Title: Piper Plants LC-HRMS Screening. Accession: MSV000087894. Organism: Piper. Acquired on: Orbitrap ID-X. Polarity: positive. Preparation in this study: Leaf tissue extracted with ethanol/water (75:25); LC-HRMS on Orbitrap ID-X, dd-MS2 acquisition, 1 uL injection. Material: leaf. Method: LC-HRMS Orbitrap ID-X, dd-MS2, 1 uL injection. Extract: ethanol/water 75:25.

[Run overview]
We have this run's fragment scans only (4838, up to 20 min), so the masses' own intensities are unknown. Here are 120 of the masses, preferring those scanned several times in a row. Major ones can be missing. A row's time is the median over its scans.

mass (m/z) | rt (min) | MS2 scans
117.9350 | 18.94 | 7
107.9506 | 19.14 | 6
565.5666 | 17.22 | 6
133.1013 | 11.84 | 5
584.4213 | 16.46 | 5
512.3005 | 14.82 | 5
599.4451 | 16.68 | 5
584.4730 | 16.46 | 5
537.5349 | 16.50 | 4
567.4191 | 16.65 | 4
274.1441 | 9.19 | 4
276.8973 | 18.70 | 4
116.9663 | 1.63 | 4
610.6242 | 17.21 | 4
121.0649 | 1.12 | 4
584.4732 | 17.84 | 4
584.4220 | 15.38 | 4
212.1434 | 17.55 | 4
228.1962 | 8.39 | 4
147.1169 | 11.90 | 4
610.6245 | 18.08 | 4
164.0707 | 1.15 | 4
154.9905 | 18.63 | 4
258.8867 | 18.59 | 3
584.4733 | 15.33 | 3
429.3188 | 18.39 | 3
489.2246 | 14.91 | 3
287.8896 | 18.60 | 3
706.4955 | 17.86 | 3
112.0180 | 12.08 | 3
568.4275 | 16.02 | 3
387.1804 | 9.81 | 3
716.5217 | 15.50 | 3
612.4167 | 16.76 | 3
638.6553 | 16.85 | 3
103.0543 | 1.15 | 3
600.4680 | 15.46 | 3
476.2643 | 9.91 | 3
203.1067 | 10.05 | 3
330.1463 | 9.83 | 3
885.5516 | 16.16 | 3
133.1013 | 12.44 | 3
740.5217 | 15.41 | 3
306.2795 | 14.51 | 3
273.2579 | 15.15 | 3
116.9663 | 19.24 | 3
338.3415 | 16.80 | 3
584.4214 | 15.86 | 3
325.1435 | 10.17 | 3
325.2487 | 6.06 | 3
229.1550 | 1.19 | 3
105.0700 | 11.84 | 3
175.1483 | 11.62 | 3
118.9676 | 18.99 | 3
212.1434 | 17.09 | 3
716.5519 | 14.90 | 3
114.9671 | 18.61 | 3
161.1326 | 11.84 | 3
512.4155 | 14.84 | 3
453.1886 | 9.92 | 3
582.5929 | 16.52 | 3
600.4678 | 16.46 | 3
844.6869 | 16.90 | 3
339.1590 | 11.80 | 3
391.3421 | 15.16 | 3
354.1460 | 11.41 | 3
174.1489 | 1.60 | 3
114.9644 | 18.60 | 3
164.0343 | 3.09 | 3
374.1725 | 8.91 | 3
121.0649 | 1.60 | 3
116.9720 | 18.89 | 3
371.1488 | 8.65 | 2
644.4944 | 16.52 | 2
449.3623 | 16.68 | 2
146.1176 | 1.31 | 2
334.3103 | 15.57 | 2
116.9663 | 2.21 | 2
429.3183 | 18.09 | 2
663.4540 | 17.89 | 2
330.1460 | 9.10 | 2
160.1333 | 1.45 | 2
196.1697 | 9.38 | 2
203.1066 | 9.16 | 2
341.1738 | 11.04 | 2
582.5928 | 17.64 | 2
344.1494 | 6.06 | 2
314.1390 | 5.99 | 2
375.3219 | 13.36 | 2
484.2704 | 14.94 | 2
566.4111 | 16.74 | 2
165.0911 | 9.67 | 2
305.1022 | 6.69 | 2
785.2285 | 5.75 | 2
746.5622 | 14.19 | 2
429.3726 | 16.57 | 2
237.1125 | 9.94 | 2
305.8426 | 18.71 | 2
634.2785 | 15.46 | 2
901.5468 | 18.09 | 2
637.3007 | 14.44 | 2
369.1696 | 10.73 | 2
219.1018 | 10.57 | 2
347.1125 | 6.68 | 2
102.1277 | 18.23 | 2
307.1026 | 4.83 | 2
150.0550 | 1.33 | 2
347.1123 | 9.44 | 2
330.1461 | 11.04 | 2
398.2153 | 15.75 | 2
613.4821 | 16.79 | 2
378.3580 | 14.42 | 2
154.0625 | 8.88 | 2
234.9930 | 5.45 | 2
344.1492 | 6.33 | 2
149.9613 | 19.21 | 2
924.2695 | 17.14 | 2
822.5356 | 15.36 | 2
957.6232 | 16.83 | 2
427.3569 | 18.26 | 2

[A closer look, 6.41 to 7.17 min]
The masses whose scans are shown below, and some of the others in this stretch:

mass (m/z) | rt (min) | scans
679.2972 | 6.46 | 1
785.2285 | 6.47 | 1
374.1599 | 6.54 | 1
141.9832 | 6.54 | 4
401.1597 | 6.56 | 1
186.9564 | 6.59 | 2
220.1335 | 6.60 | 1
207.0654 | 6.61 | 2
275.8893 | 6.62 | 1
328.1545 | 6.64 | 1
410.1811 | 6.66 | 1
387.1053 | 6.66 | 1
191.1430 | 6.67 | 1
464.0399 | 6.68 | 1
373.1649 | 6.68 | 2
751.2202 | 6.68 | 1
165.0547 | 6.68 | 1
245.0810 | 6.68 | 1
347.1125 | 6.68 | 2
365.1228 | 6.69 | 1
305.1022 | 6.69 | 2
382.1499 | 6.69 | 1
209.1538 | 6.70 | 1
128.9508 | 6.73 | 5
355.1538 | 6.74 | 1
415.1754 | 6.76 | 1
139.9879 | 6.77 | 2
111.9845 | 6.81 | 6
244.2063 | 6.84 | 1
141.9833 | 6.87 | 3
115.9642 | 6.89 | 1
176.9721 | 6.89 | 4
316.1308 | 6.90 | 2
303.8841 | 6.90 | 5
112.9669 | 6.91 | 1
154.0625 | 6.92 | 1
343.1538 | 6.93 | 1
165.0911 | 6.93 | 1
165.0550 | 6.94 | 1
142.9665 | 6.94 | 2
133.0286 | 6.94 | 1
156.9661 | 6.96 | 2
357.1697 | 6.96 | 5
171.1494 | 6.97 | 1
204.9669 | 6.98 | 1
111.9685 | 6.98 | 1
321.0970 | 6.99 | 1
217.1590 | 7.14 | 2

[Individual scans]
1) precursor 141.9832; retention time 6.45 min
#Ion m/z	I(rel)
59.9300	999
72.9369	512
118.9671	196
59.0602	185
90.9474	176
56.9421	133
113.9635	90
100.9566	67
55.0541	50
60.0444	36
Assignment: Reads as inorganic or metal-containing ion.

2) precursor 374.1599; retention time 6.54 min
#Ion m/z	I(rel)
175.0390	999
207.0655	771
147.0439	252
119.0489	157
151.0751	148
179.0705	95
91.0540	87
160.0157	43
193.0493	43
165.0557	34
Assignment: The ion is C20H24NO6+. Likely class: Cinnamic acids and derivatives.
Annotated peaks: 91.0540 C7H7+; 119.0489 C8H7O+; 147.0439 C9H7O2+; 151.0751 C9H11O2+; 175.0390 C10H7O3+; 179.0705 C10H11O3+; 193.0493 C10H9O4+; 207.0655 C11H11O4+

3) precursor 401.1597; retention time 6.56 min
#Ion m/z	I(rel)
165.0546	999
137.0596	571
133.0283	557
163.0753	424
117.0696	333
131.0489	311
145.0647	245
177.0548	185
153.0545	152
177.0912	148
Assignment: Tentative composition C22H25O7+.
Annotated peaks: 117.0696 C9H9+; 131.0489 C9H7O+; 133.0283 C8H5O2+; 137.0596 C8H9O2+; 145.0647 C10H9O+; 153.0545 C8H9O3+; 163.0753 C10H11O2+; 165.0546 C9H9O3+; 177.0548 C10H9O3+; 177.0912 C11H13O2+

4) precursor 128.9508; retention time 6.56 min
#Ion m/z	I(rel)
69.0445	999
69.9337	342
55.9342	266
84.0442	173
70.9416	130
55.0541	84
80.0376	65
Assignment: Tentative composition C2H3Cl2O2+. The call may need more than this one scan. Much of the strong signal is not assigned to this ion.

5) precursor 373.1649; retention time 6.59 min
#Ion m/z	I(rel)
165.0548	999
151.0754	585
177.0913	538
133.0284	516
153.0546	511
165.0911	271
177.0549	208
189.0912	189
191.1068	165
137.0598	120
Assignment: The ion is C21H25O6+.
Annotated peaks: 133.0284 C8H5O2+; 137.0598 C8H9O2+; 151.0754 C9H11O2+; 153.0546 C8H9O3+; 165.0548 C9H9O3+; 165.0911 C10H13O2+; 177.0549 C10H9O3+; 177.0913 C11H13O2+; 189.0912 C12H13O2+; 191.1068 C12H15O2+

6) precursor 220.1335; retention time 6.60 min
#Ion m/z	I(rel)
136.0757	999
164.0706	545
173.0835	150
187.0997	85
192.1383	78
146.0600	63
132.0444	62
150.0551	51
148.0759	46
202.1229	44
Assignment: Likely formula C13H17NO2 ([M+H]+, ion C13H18NO2+).
Annotated peaks: 132.0444 C8H6NO+ (C5H12O lost); 136.0757 C8H10NO+ (C5H8O lost); 146.0600 C9H8NO+ (C4H10O lost); 148.0759 C9H10NO+ (C4H8O lost); 150.0551 C8H8NO2+ (C5H10 lost); 164.0706 C9H10NO2+ (C4H8 lost); 173.0835 C11H11NO+•; 192.1383 C12H18NO+ (CO lost); 202.1229 C13H16NO+ (H2O lost)

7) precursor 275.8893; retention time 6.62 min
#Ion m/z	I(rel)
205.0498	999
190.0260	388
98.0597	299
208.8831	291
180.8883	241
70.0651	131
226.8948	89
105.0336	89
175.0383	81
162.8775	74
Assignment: Fragments with one fitting formula: 70.0651 C4H8N+. Formula: undetermined. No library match.

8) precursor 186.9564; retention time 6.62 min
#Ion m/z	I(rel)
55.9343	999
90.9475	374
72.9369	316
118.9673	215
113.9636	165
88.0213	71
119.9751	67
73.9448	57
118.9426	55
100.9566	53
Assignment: Reads as inorganic or metal-containing ion.

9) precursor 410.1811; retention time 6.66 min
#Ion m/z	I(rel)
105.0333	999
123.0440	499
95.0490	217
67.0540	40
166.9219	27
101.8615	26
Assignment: Tentative composition C20H28NO8+.
Annotated peaks: 95.0490 C6H7O+; 105.0333 C7H5O+; 123.0440 C7H7O2+

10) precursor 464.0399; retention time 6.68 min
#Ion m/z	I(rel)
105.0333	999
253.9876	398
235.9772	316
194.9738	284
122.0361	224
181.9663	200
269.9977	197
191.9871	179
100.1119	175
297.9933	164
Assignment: Fragments with one fitting formula: 100.1119 C6H14N+. Ranked ion formulas (unconfirmed): C18H14N3O10S+ 0.18. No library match.

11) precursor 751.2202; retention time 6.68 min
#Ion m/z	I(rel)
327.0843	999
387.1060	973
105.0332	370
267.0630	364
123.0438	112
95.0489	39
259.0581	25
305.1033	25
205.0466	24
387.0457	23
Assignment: Likely formula C18H20O8 ([2M+Na]+, ion C36H40NaO16+). Likely class: Benzene and substituted derivatives. Another ion of the same compound would help confirm this.
Annotated peaks: 105.0332 C7H5O+; 123.0438 C7H7O2+; 267.0630 C14H12NaO4+; 327.0843 C16H16NaO6+; 387.1060 C20H19O8+

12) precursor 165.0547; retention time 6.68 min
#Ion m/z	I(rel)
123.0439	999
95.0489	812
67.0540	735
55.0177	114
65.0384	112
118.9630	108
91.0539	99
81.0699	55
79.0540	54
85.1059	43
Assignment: The ion is C9H9O3+.
Annotated peaks: 55.0177 C3H3O+; 65.0384 C5H5+; 67.0540 C5H7+ (C4H2O3 lost); 79.0540 C6H7+ (C3H2O3 lost); 81.0699 C6H9+ (C3O3 lost); 91.0539 C7H7+ (C2H2O3 lost); 95.0489 C6H7O+ (C3H2O2 lost); 123.0439 C7H7O2+ (C2H2O lost)

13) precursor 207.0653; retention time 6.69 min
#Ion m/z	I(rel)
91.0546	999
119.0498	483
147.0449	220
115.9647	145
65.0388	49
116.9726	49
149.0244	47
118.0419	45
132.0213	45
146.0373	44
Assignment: The ion is C11H11O4+. This scan alone may not settle the call.
Annotated peaks: 65.0388 C5H5+; 91.0546 C7H7+; 119.0498 C8H7O+ (C3H4O3 lost)

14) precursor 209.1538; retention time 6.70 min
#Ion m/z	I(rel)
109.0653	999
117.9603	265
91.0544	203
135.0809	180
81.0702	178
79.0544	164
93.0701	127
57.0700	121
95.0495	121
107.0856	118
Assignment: Likely formula C13H20O2 ([M+H]+, ion C13H21O2+).
Annotated peaks: 57.0700 C4H9+; 79.0544 C6H7+; 81.0702 C6H9+; 91.0544 C7H7+; 93.0701 C7H9+; 95.0495 C6H7O+; 107.0856 C8H11+; 109.0653 C7H9O+; 135.0809 C9H11O+ (C4H10O lost)

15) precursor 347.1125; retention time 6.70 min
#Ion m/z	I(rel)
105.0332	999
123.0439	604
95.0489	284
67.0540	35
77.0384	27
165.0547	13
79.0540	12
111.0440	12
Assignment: Appears at about the same time as scan 11, and together they fit one molecule, C18H20O8, as [2M+Na]+ there and [M+H-H2O]+ here. That would make the ion C18H19O7+.
Annotated peaks: 95.0489 C6H7O+; 105.0332 C7H5O+; 123.0439 C7H7O2+
Structure candidates, most likely first: 0.13 CC(=O)OC1C=CC2OC2(COC(=O)c2ccccc2)C1OC(C)=O as [M+H]+; 0.03 CC(=O)OC1C=CC(O)C(O)(COC(=O)c2ccccc2)C1OC(C)=O as [M+H-H2O]+; 0.84 none of these

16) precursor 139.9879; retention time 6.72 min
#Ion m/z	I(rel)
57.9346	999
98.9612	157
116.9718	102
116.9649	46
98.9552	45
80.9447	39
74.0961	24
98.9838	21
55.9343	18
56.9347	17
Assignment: Reads as inorganic or metal-containing ion.

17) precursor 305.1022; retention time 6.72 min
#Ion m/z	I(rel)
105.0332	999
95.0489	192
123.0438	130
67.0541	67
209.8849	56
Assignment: The ion is C16H17O6+. Likely class: Benzene and substituted derivatives.
Annotated peaks: 67.0541 C5H7+; 95.0489 C6H7O+; 105.0332 C7H5O+; 123.0438 C7H7O2+
Structure candidates, most likely first: 0.08 cleistodiendiol, CC(=O)OC1C=CC(O)C(O)C1=COC(=O)c1ccccc1 as [M+H]+; 0.03 CC(=O)OC1C=CC(O)C(O)C1(O)COC(=O)c1ccccc1 as [M+H-H2O]+; 0.03 CC(=O)OC1C=CC(O)C(O)(COC(=O)c2ccccc2)C1O as [M+H-H2O]+; 0.86 none of these

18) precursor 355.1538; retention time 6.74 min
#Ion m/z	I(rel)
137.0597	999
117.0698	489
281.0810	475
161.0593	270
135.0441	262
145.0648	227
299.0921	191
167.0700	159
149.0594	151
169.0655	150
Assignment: The ion is C21H23O5+.
Annotated peaks: 117.0698 C9H9+; 135.0441 C8H7O2+; 137.0597 C8H9O2+; 145.0648 C10H9O+; 149.0594 C9H9O2+; 161.0593 C10H9O2+; 167.0700 C9H11O3+; 169.0655 C12H9O+; 281.0810 C17H13O4+ (C4H10O lost)

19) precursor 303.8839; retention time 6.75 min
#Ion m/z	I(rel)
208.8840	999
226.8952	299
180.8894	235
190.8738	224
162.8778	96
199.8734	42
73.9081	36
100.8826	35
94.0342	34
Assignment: Reads as inorganic or metal-containing ion.

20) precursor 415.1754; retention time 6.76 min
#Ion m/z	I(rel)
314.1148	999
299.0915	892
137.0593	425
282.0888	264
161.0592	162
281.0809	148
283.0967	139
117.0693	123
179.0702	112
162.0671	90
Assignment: The ion is C23H27O7+.
Annotated peaks: 117.0693 C9H9+; 137.0593 C8H9O2+; 161.0592 C10H9O2+; 179.0702 C10H11O3+; 281.0809 C17H13O4+; 282.0888 C17H14O4+•; 283.0967 C17H15O4+; 299.0915 C17H15O5+; 314.1148 C18H18O5+•

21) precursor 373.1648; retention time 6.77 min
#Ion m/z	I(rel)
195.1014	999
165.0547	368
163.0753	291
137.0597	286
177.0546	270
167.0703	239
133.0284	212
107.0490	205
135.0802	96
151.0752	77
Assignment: The ion is C21H25O6+.
Annotated peaks: 107.0490 C7H7O+; 133.0284 C8H5O2+; 135.0802 C9H11O+; 137.0597 C8H9O2+; 151.0752 C9H11O2+; 163.0753 C10H11O2+; 165.0547 C9H9O3+; 167.0703 C9H11O3+; 177.0546 C10H9O3+; 195.1014 C11H15O3+

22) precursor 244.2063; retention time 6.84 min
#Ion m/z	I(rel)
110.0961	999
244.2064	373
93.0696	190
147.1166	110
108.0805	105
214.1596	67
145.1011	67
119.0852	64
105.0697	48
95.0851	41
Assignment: The ion is C17H26N+.
Annotated peaks: 93.0696 C7H9+; 95.0851 C7H11+; 105.0697 C8H9+; 108.0805 C7H10N+; 110.0961 C7H12N+; 119.0852 C9H11+; 145.1011 C11H13+ (C6H13N lost); 147.1166 C11H15+ (C6H11N lost); 214.1596 C15H20N+ (C2H6 lost); 244.2064 C17H26N+ precursor

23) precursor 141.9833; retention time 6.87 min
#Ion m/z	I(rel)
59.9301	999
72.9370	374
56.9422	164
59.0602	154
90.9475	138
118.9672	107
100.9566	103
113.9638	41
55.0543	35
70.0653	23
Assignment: Reads as inorganic or metal-containing ion.

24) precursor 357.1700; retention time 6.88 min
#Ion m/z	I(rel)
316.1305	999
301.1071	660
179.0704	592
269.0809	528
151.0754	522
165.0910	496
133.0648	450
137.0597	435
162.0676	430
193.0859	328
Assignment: The ion is C21H25O5+.
Annotated peaks: 133.0648 C9H9O+; 137.0597 C8H9O2+; 151.0754 C9H11O2+; 162.0676 C10H10O2+•; 165.0910 C10H13O2+; 179.0704 C10H11O3+; 193.0859 C11H13O3+; 269.0809 C16H13O4+ (C5H12O lost); 301.1071 C17H17O5+ (C4H8 lost); 316.1305 C18H20O5+•

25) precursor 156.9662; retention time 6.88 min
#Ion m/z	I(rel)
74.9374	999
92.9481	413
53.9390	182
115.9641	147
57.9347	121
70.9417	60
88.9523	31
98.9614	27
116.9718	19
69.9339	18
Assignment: Reads as inorganic or metal-containing ion.

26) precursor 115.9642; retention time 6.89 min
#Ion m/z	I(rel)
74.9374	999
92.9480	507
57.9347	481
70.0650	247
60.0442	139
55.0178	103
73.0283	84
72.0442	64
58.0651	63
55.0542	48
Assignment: Probably not a sample metabolite as such: nickel adduct ion, NiC2H4NO+.

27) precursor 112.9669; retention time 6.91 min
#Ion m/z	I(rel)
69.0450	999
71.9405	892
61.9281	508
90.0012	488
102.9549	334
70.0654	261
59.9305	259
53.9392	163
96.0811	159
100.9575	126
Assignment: Reads as inorganic or metal-containing ion.

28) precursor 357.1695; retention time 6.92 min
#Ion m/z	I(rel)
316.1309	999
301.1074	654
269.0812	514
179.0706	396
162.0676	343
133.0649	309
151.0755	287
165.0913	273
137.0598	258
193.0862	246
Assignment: The ion is C21H25O5+.
Annotated peaks: 133.0649 C9H9O+; 137.0598 C8H9O2+; 151.0755 C9H11O2+; 162.0676 C10H10O2+•; 165.0913 C10H13O2+; 179.0706 C10H11O3+; 193.0862 C11H13O3+; 269.0812 C16H13O4+ (C5H12O lost); 301.1074 C17H17O5+ (C4H8 lost); 316.1309 C18H20O5+•

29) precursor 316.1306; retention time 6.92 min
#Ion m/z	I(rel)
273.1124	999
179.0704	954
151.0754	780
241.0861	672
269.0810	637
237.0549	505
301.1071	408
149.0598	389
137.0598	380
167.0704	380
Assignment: Probably not a sample metabolite as such: calcium adduct ion, CaC12H24N2O5+.

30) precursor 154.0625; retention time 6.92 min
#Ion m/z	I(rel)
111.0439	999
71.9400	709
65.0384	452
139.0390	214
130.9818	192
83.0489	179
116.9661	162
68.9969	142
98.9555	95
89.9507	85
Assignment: Fragments with one fitting formula: 139.0390 C7H7O3+, 111.0439 C6H7O2+, 83.0489 C5H7O+, 65.0384 C5H5+. Formula: undetermined. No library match.

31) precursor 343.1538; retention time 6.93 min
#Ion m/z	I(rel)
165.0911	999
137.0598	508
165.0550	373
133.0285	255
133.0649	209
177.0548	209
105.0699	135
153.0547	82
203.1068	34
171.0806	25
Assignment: The ion is C20H23O5+.
Annotated peaks: 105.0699 C8H9+; 133.0285 C8H5O2+; 133.0649 C9H9O+; 137.0598 C8H9O2+; 153.0547 C8H9O3+; 165.0550 C9H9O3+; 165.0911 C10H13O2+; 177.0548 C10H9O3+

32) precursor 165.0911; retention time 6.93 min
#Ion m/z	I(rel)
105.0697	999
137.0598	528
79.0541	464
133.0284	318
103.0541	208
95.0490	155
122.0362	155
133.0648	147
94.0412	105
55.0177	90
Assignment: The ion is C10H13O2+. Likely class: Phenols.
Annotated peaks: 55.0177 C3H3O+; 79.0541 C6H7+ (C4H6O2 lost); 94.0412 C6H6O+•; 95.0490 C6H7O+ (C4H6O lost); 103.0541 C8H7+ (C2H6O2 lost); 105.0697 C8H9+ (C2H4O2 lost); 122.0362 C7H6O2+•; 133.0648 C9H9O+ (CH4O lost); 137.0598 C8H9O2+ (C2H4 lost)

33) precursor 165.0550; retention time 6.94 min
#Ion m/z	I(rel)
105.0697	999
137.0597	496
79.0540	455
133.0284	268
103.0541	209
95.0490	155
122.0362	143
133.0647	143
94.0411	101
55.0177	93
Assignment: The ion is C9H9O3+.
Annotated peaks: 55.0177 C3H3O+; 79.0540 C6H7+ (C3H2O3 lost); 94.0411 C6H6O+•; 95.0490 C6H7O+ (C3H2O2 lost); 103.0541 C8H7+ (CH2O3 lost); 122.0362 C7H6O2+•; 133.0284 C8H5O2+ (CH4O lost); 137.0597 C8H9O2+ (CO lost)

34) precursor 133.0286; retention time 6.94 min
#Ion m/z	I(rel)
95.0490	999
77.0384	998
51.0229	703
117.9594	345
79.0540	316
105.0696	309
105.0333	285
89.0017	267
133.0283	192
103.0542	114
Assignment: The ion is C8H5O2+.
Annotated peaks: 51.0229 C4H3+ (C4H2O2 lost); 77.0384 C6H5+ (C2O2 lost); 105.0333 C7H5O+ (CO lost); 133.0283 C8H5O2+ precursor
Structure candidates, most likely first: 0.15 bicyclo[4.2.0]octa-1(6),3,7-triene-2,5-dione, O=c1ccc(=O)c2ccc1=2 as [M+H]+; 0.13 pentalene-1,6-dione, O=c1ccc2ccc(=O)c1=2 as [M+H]+; 0.04 2-carboxybenzaldehyde, O=Cc1ccccc1C(=O)O as [M+H-H2O]+; 0.03 pentalene-1,4-dione, O=c1ccc2c(=O)ccc1=2 as [M+H]+; 0.65 none of these

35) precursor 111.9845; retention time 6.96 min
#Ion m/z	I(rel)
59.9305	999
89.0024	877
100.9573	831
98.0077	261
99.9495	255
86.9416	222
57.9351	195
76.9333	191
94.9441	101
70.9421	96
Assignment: Reads as inorganic or metal-containing ion.

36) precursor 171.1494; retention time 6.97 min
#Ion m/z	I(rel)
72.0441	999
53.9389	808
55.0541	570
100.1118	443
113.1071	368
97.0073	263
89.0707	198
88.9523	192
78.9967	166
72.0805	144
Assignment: Likely formula C9H18N2O ([M+H]+, ion C9H19N2O+).
Annotated peaks: 55.0541 C4H7+; 72.0441 C3H6NO+ (C6H13N lost); 72.0805 C4H10N+ (C5H9NO lost); 89.0707 C3H9N2O+ (C6H10 lost); 100.1118 C6H14N+ (C3H5NO lost); 113.1071 C6H13N2+ (C3H6O lost)

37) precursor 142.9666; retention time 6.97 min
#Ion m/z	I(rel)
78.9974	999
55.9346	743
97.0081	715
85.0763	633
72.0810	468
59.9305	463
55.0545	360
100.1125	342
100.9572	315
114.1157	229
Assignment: Formula: undetermined. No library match.

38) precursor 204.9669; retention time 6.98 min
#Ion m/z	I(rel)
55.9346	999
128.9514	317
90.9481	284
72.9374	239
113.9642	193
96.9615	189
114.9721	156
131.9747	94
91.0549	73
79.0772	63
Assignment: Reads as inorganic or metal-containing ion.

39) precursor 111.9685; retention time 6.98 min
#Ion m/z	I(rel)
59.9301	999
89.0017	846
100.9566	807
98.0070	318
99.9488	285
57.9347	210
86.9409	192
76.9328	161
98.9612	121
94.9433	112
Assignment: Reads as inorganic or metal-containing ion.

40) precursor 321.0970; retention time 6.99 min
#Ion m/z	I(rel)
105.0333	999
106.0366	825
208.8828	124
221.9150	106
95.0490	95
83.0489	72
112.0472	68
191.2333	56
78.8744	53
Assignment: Tentative composition C16H17O7+. Much of the strong signal is not assigned to this ion.

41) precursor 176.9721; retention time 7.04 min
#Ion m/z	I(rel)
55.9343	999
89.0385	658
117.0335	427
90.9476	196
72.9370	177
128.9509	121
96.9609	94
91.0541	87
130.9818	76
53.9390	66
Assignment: Reads as inorganic or metal-containing ion.

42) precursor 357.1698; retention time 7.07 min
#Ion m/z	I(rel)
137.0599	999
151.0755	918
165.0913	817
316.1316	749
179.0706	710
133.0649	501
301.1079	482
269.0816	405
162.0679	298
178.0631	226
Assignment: Likely formula C21H24O5 ([M+H]+, ion C21H25O5+).
Annotated peaks: 133.0649 C9H9O+; 137.0599 C8H9O2+; 151.0755 C9H11O2+; 162.0679 C10H10O2+•; 165.0913 C10H13O2+; 178.0631 C10H10O3+•; 179.0706 C10H11O3+

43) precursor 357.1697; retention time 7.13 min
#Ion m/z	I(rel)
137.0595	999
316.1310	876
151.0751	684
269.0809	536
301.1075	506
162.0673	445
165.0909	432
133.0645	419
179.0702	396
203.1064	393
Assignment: The ion is C21H25O5+.
Annotated peaks: 133.0645 C9H9O+; 137.0595 C8H9O2+; 151.0751 C9H11O2+; 162.0673 C10H10O2+•; 165.0909 C10H13O2+; 179.0702 C10H11O3+; 203.1064 C13H15O2+; 269.0809 C16H13O4+ (C5H12O lost); 301.1075 C17H17O5+ (C4H8 lost); 316.1310 C18H20O5+•

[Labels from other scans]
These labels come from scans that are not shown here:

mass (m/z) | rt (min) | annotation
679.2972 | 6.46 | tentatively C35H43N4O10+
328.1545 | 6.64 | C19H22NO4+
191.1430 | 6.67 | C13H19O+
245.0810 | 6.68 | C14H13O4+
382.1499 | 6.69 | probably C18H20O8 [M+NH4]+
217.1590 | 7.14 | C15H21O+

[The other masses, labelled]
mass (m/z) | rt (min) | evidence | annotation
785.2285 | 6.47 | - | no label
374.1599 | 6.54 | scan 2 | C20H24NO6+
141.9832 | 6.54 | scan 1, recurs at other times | probably an inorganic or metal-containing ion (perhaps background, or a peak's tail)
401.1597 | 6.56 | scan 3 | tentatively C22H25O7+
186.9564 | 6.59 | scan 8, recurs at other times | probably an inorganic or metal-containing ion (perhaps background, or a peak's tail)
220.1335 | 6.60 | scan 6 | probably C13H17NO2 [M+H]+
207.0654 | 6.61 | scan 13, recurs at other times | probably C11H11O4+ (perhaps background, or a peak's tail)
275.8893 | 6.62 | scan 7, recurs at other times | no label (perhaps background, or a peak's tail)
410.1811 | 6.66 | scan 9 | tentatively C20H28NO8+
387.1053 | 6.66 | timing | probably [M+Na]+ of the molecule that gives 382.1499 (C18H20O8)
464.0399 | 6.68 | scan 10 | no label
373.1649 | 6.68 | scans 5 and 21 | C21H25O6+
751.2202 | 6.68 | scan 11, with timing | probably [2M+Na]+ of the molecule that gives 382.1499 (C18H20O8)
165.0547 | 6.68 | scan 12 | C9H9O3+
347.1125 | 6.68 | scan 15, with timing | probably [M+H-H2O]+ of the molecule that gives 382.1499 (C18H20O8)
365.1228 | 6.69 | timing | probably [M+H]+ of the molecule that gives 382.1499 (C18H20O8)
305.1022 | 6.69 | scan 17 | C16H17O6+
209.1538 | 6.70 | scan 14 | probably C13H20O2 [M+H]+
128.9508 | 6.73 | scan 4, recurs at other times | tentatively C2H3Cl2O2+ (the spectrum may be mixed) (perhaps background, or a peak's tail)
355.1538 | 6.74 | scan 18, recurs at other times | C21H23O5+ (perhaps background, or a peak's tail)
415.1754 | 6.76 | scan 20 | C23H27O7+
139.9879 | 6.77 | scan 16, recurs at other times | probably an inorganic or metal-containing ion (perhaps background, or a peak's tail)
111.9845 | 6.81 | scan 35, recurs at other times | probably an inorganic or metal-containing ion (perhaps background, or a peak's tail)
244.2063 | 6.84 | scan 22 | C17H26N+
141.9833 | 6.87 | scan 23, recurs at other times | probably an inorganic or metal-containing ion (perhaps background, or a peak's tail)
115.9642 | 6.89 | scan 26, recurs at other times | probably a nickel adduct ion (perhaps background, or a peak's tail)
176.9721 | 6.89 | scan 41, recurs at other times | probably an inorganic or metal-containing ion (perhaps background, or a peak's tail)
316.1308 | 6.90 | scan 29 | probably a calcium adduct ion
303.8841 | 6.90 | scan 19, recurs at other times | probably an inorganic or metal-containing ion (perhaps background, or a peak's tail)
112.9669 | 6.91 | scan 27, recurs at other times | probably an inorganic or metal-containing ion (perhaps background, or a peak's tail)
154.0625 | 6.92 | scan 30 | no label
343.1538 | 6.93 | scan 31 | C20H23O5+
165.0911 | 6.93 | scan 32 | C10H13O2+
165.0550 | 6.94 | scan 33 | C9H9O3+
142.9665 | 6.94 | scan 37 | no label
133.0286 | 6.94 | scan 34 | C8H5O2+
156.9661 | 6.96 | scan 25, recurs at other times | probably an inorganic or metal-containing ion (perhaps background, or a peak's tail)
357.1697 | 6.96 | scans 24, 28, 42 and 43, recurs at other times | probably C21H24O5 [M+H]+ (perhaps background, or a peak's tail)
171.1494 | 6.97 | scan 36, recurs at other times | probably C9H18N2O [M+H]+ (perhaps background, or a peak's tail)
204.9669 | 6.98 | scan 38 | probably an inorganic or metal-containing ion
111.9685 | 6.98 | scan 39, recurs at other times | probably an inorganic or metal-containing ion (perhaps background, or a peak's tail)
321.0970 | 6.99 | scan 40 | tentatively C16H17O7+ (the spectrum may be mixed)

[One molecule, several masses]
- At 6.69 min, 5 masses probably come from one molecule, C18H20O8: 382.1499 [M+NH4]+, 365.1228 [M+H]+, 387.1053 [M+Na]+, 347.1125 [M+H-H2O]+ and 751.2202 [2M+Na]+.